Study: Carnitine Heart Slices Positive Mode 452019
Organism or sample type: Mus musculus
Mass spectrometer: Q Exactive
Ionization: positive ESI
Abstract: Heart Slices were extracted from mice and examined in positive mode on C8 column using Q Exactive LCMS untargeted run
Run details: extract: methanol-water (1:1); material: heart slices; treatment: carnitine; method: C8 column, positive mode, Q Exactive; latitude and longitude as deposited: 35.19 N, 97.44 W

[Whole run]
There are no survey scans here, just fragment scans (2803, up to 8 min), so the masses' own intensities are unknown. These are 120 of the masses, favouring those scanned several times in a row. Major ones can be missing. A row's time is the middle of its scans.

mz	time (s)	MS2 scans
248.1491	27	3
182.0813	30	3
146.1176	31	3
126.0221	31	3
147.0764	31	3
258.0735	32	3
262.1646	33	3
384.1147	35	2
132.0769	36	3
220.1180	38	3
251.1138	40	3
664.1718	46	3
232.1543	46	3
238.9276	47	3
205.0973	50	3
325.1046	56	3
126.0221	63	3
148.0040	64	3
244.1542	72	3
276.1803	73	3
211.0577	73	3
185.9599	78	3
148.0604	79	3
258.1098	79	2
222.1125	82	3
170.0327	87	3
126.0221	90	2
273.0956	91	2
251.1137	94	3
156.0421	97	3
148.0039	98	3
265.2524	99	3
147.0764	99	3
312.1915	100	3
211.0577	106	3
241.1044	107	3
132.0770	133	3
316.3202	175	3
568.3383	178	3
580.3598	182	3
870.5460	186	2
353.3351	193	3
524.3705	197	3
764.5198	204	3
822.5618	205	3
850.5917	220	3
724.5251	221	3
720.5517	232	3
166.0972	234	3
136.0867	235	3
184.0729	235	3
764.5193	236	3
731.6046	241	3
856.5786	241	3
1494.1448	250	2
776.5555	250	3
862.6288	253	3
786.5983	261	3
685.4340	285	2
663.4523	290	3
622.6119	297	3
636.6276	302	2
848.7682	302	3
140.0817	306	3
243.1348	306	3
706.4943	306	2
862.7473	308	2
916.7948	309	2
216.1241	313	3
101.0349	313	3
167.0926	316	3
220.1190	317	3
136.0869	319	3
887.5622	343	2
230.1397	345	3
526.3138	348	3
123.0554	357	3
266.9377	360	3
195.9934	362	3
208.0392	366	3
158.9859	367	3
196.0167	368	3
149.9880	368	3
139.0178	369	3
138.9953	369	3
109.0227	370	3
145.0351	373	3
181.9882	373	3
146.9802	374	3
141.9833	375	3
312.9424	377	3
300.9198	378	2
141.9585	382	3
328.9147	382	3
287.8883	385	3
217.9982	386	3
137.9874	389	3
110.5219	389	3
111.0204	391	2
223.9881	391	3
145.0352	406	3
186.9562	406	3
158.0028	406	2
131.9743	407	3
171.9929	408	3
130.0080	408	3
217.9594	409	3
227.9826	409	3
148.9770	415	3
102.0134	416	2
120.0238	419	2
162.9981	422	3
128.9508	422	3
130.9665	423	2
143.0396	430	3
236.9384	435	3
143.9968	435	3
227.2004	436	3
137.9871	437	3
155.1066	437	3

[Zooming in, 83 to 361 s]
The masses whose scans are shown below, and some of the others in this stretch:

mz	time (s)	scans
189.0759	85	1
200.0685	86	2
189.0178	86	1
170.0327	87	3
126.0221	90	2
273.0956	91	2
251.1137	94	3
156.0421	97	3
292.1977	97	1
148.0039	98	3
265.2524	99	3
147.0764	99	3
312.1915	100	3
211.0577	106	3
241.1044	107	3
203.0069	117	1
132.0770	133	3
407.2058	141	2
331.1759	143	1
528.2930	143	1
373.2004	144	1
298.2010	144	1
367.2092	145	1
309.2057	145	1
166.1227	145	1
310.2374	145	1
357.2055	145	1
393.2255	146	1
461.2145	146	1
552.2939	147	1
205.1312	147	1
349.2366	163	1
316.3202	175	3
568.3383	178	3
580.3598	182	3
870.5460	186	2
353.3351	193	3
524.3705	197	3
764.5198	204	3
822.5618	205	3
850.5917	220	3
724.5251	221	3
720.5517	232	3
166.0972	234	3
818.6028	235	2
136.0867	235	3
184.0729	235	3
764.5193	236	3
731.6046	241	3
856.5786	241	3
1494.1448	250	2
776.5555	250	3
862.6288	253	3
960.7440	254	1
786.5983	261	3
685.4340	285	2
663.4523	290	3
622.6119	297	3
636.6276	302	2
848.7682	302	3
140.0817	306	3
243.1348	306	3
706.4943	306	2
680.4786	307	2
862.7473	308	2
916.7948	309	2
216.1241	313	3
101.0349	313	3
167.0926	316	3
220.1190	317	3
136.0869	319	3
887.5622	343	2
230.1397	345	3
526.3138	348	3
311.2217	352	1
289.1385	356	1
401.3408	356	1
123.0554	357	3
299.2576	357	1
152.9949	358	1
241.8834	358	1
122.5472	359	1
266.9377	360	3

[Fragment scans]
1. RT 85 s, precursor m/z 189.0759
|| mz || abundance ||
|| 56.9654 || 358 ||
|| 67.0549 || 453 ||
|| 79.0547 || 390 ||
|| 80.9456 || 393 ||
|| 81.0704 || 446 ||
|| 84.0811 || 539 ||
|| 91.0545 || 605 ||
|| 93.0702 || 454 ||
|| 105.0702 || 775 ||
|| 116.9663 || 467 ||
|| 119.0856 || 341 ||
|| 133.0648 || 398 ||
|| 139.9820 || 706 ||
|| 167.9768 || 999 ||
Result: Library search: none. No formula scored well. Fragments with one fitting formula: 119.0856 C9H11+, 84.0811 C5H10N+, 81.0704 C6H9+, 79.0547 C6H7+, 67.0549 C5H7+. Commonly read as 84.0811 (lysine or pipecolate immonium), though other structures fit.

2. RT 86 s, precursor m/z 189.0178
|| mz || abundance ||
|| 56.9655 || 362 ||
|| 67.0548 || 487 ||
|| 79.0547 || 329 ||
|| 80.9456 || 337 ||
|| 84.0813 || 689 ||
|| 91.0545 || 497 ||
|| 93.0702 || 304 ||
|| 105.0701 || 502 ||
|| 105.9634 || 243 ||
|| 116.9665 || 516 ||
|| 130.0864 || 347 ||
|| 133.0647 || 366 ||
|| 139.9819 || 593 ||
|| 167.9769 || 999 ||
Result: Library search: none. No formula scored well.

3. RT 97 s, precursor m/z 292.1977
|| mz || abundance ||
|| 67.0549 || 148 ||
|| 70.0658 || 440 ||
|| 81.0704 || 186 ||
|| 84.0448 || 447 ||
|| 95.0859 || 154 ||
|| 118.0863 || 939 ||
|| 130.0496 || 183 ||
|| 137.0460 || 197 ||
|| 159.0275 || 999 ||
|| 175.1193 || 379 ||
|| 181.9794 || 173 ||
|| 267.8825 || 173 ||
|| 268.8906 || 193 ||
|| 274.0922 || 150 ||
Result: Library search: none. No formula scored well. Fragments with one fitting formula: 118.0863 C5H12NO2+, 84.0448 C4H6NO+, 81.0704 C6H9+, 70.0658 C4H8N+, 67.0549 C5H7+. Commonly read as 84.0448 (glutamate or glutamine fragment), 70.0658 (proline immonium), though other structures fit.

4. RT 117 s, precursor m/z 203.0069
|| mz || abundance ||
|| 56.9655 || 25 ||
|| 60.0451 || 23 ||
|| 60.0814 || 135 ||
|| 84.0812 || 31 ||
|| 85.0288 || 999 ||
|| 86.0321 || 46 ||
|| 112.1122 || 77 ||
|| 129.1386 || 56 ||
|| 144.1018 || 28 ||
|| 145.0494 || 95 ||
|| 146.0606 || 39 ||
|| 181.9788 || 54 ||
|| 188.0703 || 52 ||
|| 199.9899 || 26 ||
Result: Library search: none. No formula scored well.

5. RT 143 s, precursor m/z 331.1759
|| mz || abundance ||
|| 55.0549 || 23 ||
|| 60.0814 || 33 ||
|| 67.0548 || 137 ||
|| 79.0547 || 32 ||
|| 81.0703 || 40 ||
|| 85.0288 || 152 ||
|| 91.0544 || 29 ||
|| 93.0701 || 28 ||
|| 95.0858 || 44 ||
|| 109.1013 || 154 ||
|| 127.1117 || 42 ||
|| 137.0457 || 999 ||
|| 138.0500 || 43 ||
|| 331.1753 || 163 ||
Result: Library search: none. Ranked ion formulas (unconfirmed): C17H23N4O3+, score 0.49. Fragments with one fitting formula: 109.1013 C8H13+, 85.0288 C4H5O2+, 67.0548 C5H7+. Commonly read as 85.0288 (the acylcarnitine marker), though other structures fit.

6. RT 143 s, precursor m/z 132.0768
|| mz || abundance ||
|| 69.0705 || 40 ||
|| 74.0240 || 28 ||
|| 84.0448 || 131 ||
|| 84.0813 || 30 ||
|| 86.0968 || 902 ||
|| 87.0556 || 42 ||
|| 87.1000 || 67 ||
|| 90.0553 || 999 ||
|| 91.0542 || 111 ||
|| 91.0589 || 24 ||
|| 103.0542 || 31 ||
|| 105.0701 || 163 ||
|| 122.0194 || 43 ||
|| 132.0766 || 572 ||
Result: Ion formula C4H10N3O2+; adduct and structure open. Possibly formed in the source.

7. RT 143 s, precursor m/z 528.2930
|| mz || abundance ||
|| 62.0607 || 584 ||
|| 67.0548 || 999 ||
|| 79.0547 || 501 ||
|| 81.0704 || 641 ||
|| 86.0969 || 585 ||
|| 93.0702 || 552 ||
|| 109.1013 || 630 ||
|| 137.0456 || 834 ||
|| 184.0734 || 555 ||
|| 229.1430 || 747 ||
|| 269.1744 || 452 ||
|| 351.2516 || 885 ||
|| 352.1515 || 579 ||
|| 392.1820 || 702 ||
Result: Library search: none. Ranked ion formulas (unconfirmed): C28H43NNaO7+, score 0.16. Fragments with one fitting formula: 109.1013 C8H13+, 86.0969 C5H12N+, 81.0704 C6H9+, 67.0548 C5H7+, 62.0607 C2H8NO+.

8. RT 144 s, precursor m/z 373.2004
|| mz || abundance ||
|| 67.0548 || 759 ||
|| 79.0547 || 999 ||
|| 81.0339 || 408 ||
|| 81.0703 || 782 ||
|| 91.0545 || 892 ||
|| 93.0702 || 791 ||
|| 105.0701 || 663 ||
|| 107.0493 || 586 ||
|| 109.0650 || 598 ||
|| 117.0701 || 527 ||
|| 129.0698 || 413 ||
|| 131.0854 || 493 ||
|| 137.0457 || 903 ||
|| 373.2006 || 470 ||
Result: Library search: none. No formula scored well. Fragments with one fitting formula: 93.0702 C7H9+, 91.0545 C7H7+, 81.0703 C6H9+, 79.0547 C6H7+, 67.0548 C5H7+. Commonly read as 91.0545 (benzyl or tropylium), though other structures fit.

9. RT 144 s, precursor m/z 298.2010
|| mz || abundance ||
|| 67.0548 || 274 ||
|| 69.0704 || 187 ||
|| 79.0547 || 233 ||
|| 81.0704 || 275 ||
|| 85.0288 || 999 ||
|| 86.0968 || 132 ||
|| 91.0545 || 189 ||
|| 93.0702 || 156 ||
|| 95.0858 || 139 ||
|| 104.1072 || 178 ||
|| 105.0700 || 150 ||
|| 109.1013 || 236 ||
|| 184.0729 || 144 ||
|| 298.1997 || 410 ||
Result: Best ion formula, uncertain: C16H28NO4+.

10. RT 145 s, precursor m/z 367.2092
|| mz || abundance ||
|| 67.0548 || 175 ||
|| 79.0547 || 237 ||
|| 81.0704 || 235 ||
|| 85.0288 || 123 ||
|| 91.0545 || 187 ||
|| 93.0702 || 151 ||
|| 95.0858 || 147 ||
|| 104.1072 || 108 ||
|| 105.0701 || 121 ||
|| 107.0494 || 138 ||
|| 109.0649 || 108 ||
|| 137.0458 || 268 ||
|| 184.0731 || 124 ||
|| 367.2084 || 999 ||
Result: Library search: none. No formula scored well. Fragments with one fitting formula: 93.0702 C7H9+, 91.0545 C7H7+, 81.0704 C6H9+, 79.0547 C6H7+, 67.0548 C5H7+. Commonly read as 91.0545 (benzyl or tropylium), though other structures fit.

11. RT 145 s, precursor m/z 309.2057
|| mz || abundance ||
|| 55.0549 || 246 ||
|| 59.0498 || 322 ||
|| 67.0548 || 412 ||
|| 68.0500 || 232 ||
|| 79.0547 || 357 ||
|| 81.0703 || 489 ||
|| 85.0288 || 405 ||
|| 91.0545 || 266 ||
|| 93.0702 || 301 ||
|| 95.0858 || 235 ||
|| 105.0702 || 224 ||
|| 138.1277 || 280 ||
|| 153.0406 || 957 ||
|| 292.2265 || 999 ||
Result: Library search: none. No formula scored well. Fragments with one fitting formula: 85.0288 C4H5O2+, 81.0703 C6H9+, 79.0547 C6H7+, 67.0548 C5H7+, 59.0498 C3H7O+.

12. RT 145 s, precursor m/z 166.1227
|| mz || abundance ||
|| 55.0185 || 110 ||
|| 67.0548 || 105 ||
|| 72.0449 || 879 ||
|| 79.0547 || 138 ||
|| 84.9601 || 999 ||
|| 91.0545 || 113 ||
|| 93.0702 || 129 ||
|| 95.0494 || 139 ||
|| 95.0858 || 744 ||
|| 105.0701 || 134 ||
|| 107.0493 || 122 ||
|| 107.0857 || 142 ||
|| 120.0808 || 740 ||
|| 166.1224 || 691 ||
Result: Best ion formula, uncertain: C10H16NO+.

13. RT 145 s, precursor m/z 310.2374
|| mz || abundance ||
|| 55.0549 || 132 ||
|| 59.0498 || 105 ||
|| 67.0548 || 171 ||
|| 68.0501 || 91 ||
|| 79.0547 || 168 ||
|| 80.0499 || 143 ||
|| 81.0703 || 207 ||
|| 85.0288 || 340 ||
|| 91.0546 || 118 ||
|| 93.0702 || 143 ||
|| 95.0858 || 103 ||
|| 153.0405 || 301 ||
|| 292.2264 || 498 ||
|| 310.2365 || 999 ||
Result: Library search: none. No formula scored well. Fragments with one fitting formula: 93.0702 C7H9+, 85.0288 C4H5O2+, 81.0703 C6H9+, 79.0547 C6H7+, 67.0548 C5H7+.

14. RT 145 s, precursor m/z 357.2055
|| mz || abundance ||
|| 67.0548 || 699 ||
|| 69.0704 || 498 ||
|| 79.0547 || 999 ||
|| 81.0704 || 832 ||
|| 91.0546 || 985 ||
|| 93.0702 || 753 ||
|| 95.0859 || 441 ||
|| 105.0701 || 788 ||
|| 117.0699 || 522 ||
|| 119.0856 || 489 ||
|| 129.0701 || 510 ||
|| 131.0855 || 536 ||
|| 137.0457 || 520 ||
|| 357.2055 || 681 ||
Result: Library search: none. No formula scored well. Fragments with one fitting formula: 105.0701 C8H9+, 93.0702 C7H9+, 91.0546 C7H7+, 81.0704 C6H9+, 79.0547 C6H7+. Commonly read as 91.0546 (benzyl or tropylium), though other structures fit.

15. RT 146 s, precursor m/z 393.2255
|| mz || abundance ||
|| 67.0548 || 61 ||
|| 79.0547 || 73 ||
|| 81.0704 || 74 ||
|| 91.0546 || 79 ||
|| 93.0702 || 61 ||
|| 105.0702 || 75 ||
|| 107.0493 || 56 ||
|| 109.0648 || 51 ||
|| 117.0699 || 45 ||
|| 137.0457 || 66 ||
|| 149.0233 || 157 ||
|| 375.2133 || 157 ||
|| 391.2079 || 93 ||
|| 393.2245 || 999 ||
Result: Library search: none. No formula scored well. Fragments with one fitting formula: 105.0702 C8H9+, 91.0546 C7H7+, 81.0704 C6H9+, 79.0547 C6H7+, 67.0548 C5H7+. Commonly read as 91.0546 (benzyl or tropylium), though other structures fit.

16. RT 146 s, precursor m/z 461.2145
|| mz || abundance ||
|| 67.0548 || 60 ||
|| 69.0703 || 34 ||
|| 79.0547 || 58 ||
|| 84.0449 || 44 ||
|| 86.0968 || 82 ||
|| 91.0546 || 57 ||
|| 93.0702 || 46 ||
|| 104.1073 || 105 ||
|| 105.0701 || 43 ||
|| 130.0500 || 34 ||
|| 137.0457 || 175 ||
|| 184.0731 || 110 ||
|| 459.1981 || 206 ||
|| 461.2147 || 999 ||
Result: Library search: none. No formula scored well. Fragments with one fitting formula: 104.1073 C5H14NO+, 91.0546 C7H7+, 86.0968 C5H12N+, 79.0547 C6H7+, 67.0548 C5H7+. Commonly read as 104.1073 (choline), 91.0546 (benzyl or tropylium), though other structures fit.

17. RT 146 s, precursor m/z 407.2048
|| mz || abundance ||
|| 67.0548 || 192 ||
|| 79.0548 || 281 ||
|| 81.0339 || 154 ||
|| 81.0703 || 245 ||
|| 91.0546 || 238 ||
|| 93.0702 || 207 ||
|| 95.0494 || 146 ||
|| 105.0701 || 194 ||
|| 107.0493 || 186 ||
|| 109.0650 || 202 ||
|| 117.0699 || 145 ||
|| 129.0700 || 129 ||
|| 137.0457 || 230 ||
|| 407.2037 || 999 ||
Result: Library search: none. No formula scored well. Fragments with one fitting formula: 109.0650 C7H9O+, 93.0702 C7H9+, 91.0546 C7H7+, 81.0703 C6H9+, 79.0548 C6H7+. Commonly read as 91.0546 (benzyl or tropylium), though other structures fit.

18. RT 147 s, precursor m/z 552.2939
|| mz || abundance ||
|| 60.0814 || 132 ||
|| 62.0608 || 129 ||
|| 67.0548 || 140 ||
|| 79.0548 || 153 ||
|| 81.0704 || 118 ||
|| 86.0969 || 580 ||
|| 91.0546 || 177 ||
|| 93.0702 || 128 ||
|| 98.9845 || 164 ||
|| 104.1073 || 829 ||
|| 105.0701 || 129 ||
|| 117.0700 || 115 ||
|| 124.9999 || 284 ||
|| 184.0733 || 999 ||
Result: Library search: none. No formula scored well. Fragments with one fitting formula: 104.1073 C5H14NO+, 91.0546 C7H7+, 86.0969 C5H12N+, 79.0548 C6H7+, 67.0548 C5H7+. Commonly read as 104.1073 (choline), 91.0546 (benzyl or tropylium), though other structures fit.

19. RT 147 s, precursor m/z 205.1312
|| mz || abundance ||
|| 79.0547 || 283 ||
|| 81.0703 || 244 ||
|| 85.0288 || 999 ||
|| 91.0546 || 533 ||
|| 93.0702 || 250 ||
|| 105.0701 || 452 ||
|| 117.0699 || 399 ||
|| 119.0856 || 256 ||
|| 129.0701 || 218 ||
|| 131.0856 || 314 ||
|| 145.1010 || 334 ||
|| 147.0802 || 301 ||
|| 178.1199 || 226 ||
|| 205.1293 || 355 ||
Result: Best ion formula, uncertain: C10H18N2NaO+. This ion alone may not settle the call.

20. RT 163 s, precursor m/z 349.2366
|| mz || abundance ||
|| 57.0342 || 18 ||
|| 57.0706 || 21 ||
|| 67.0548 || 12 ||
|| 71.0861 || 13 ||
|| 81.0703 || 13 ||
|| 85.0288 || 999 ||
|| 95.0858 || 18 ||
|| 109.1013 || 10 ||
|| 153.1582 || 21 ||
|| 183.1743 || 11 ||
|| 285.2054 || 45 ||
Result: Ion formula C21H33O4+; adduct and structure open.

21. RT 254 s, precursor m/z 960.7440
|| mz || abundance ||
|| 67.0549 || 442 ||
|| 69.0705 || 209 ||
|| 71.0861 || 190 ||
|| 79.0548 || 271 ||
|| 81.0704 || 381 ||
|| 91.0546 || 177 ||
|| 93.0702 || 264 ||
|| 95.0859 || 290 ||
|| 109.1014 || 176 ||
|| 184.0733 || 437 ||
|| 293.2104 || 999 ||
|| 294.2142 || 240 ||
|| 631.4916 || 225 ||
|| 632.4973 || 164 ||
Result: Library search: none. No formula scored well. Fragments with one fitting formula: 95.0859 C7H11+, 93.0702 C7H9+, 81.0704 C6H9+, 79.0548 C6H7+, 67.0549 C5H7+.

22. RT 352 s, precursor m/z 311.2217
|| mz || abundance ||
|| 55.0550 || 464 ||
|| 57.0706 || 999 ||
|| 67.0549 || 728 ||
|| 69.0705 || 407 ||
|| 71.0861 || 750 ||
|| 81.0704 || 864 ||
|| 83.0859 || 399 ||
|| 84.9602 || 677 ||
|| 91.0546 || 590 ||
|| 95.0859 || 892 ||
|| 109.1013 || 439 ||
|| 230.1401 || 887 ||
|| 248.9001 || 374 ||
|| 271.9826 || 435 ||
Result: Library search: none. No formula scored well. Fragments with one fitting formula: 95.0859 C7H11+, 81.0704 C6H9+, 71.0861 C5H11+, 67.0549 C5H7+, 57.0706 C4H9+.

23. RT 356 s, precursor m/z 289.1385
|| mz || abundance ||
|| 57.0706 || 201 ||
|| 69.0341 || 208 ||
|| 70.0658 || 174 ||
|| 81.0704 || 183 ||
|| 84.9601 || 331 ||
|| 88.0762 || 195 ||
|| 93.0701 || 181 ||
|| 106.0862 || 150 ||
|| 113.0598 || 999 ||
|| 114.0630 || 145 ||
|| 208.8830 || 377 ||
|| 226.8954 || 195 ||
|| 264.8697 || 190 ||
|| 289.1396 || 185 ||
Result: Best ion formula, uncertain: C12H21N2O6+. This spectrum alone may not be enough to confirm it.

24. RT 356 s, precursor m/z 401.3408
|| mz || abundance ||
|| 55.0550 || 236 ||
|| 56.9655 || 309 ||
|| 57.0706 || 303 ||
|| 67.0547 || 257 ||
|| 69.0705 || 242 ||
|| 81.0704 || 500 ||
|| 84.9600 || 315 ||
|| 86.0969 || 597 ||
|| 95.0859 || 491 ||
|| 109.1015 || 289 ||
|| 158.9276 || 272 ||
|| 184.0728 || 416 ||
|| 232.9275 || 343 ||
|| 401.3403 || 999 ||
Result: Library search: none. No formula scored well. Fragments with one fitting formula: 109.1015 C8H13+, 95.0859 C7H11+, 86.0969 C5H12N+, 81.0704 C6H9+, 57.0706 C4H9+.

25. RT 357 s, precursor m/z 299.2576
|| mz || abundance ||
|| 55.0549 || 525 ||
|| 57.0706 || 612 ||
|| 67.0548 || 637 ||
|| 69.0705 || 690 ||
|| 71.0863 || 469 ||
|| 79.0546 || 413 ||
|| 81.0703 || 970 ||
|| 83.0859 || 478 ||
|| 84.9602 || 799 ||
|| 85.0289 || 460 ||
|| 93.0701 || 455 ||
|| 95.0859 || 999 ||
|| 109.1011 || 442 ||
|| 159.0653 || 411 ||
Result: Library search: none. No formula scored well. Fragments with one fitting formula: 95.0859 C7H11+, 81.0703 C6H9+, 69.0705 C5H9+, 67.0548 C5H7+, 57.0706 C4H9+.

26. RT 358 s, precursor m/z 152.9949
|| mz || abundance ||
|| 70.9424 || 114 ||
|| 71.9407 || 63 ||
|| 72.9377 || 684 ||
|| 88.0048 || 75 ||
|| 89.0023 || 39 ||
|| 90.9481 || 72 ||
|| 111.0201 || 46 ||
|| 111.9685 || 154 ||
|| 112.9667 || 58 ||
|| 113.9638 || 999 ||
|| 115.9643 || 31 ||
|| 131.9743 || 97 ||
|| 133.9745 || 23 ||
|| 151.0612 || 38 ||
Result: Reads as inorganic or metal-containing ion.

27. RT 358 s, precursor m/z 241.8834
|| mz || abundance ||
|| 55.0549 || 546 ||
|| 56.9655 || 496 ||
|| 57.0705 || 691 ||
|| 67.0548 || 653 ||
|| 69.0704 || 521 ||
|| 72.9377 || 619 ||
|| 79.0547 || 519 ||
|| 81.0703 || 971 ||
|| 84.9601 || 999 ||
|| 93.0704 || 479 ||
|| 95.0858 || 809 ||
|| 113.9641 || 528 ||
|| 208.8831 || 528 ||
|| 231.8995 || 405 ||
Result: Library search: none. No formula scored well.

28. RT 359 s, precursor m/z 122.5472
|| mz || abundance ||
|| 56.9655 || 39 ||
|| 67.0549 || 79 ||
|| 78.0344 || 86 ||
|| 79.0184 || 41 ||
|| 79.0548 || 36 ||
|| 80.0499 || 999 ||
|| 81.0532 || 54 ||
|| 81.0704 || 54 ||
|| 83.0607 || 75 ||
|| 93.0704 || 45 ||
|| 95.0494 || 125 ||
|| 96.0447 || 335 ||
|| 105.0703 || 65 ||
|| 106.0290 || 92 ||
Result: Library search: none. No formula scored well.

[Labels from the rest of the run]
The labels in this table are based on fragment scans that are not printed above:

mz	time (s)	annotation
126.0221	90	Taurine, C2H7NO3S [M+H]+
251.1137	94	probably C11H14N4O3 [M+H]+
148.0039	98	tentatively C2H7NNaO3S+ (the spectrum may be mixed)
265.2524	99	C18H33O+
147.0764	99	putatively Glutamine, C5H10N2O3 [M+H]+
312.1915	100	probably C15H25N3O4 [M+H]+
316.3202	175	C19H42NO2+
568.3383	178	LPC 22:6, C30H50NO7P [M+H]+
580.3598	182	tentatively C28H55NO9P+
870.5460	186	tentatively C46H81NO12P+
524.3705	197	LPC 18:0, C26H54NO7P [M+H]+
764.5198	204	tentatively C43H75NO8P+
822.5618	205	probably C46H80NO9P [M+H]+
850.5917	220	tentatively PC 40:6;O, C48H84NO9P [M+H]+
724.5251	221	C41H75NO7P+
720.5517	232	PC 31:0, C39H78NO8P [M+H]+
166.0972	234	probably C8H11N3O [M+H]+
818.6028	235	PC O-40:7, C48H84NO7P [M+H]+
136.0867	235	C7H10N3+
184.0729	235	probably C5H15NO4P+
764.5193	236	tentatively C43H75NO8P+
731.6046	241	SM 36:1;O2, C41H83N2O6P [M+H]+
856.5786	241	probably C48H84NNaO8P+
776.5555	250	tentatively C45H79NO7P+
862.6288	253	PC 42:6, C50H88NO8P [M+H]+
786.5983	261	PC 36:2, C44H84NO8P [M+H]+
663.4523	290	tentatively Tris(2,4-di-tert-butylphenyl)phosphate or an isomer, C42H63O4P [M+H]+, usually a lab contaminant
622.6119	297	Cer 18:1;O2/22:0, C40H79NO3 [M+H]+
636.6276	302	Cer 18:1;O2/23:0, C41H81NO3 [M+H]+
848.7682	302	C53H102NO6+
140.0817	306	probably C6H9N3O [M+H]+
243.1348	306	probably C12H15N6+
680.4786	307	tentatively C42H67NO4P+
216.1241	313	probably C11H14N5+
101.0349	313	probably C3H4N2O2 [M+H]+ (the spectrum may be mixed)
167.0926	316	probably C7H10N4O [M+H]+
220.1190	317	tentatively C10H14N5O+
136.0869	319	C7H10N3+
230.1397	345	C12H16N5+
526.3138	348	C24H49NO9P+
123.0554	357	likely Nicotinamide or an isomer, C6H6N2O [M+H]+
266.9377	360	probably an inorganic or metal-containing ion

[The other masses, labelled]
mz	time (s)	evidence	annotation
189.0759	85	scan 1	unknown
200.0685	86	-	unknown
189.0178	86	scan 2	unknown
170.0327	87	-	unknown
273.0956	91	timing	probably [M+Na]+ of the molecule that gives 251.1137 (C11H14N4O3)
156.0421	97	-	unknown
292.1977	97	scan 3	unknown
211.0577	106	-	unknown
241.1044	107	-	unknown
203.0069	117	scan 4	unknown
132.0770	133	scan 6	probably C4H10N3O2+
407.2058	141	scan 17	unknown
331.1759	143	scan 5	unknown
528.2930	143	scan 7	unknown
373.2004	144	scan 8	unknown
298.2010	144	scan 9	tentatively C16H28NO4+
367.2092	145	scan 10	unknown
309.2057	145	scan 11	unknown
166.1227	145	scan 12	tentatively C10H16NO+
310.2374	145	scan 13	unknown
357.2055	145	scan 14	unknown
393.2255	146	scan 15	unknown
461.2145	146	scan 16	unknown
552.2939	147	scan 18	unknown
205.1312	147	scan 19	tentatively C10H18N2NaO+
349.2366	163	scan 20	C21H33O4+
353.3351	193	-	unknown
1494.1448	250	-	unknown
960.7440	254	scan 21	unknown
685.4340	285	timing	probably [M+Na]+ of the molecule that gives 663.4523 (tentatively Tris(2,4-di-tert-butylphenyl)phosphate or an isomer), usually a lab contaminant
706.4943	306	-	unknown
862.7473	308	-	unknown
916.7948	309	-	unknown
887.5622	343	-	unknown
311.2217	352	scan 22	unknown
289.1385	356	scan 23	tentatively C12H21N2O6+
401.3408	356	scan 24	unknown
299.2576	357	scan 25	unknown
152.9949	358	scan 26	probably an inorganic or metal-containing ion
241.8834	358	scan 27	unknown
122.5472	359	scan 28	unknown

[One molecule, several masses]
- At 94 s, 2 masses probably come from one molecule, C11H14N4O3: 251.1137 [M+H]+ and 273.0956 [M+Na]+.
- At 290 s, 2 masses probably come from one molecule, tentatively Tris(2,4-di-tert-butylphenyl)phosphate or an isomer (C42H63O4P), usually a lab contaminant: 663.4523 [M+H]+ and 685.4340 [M+Na]+.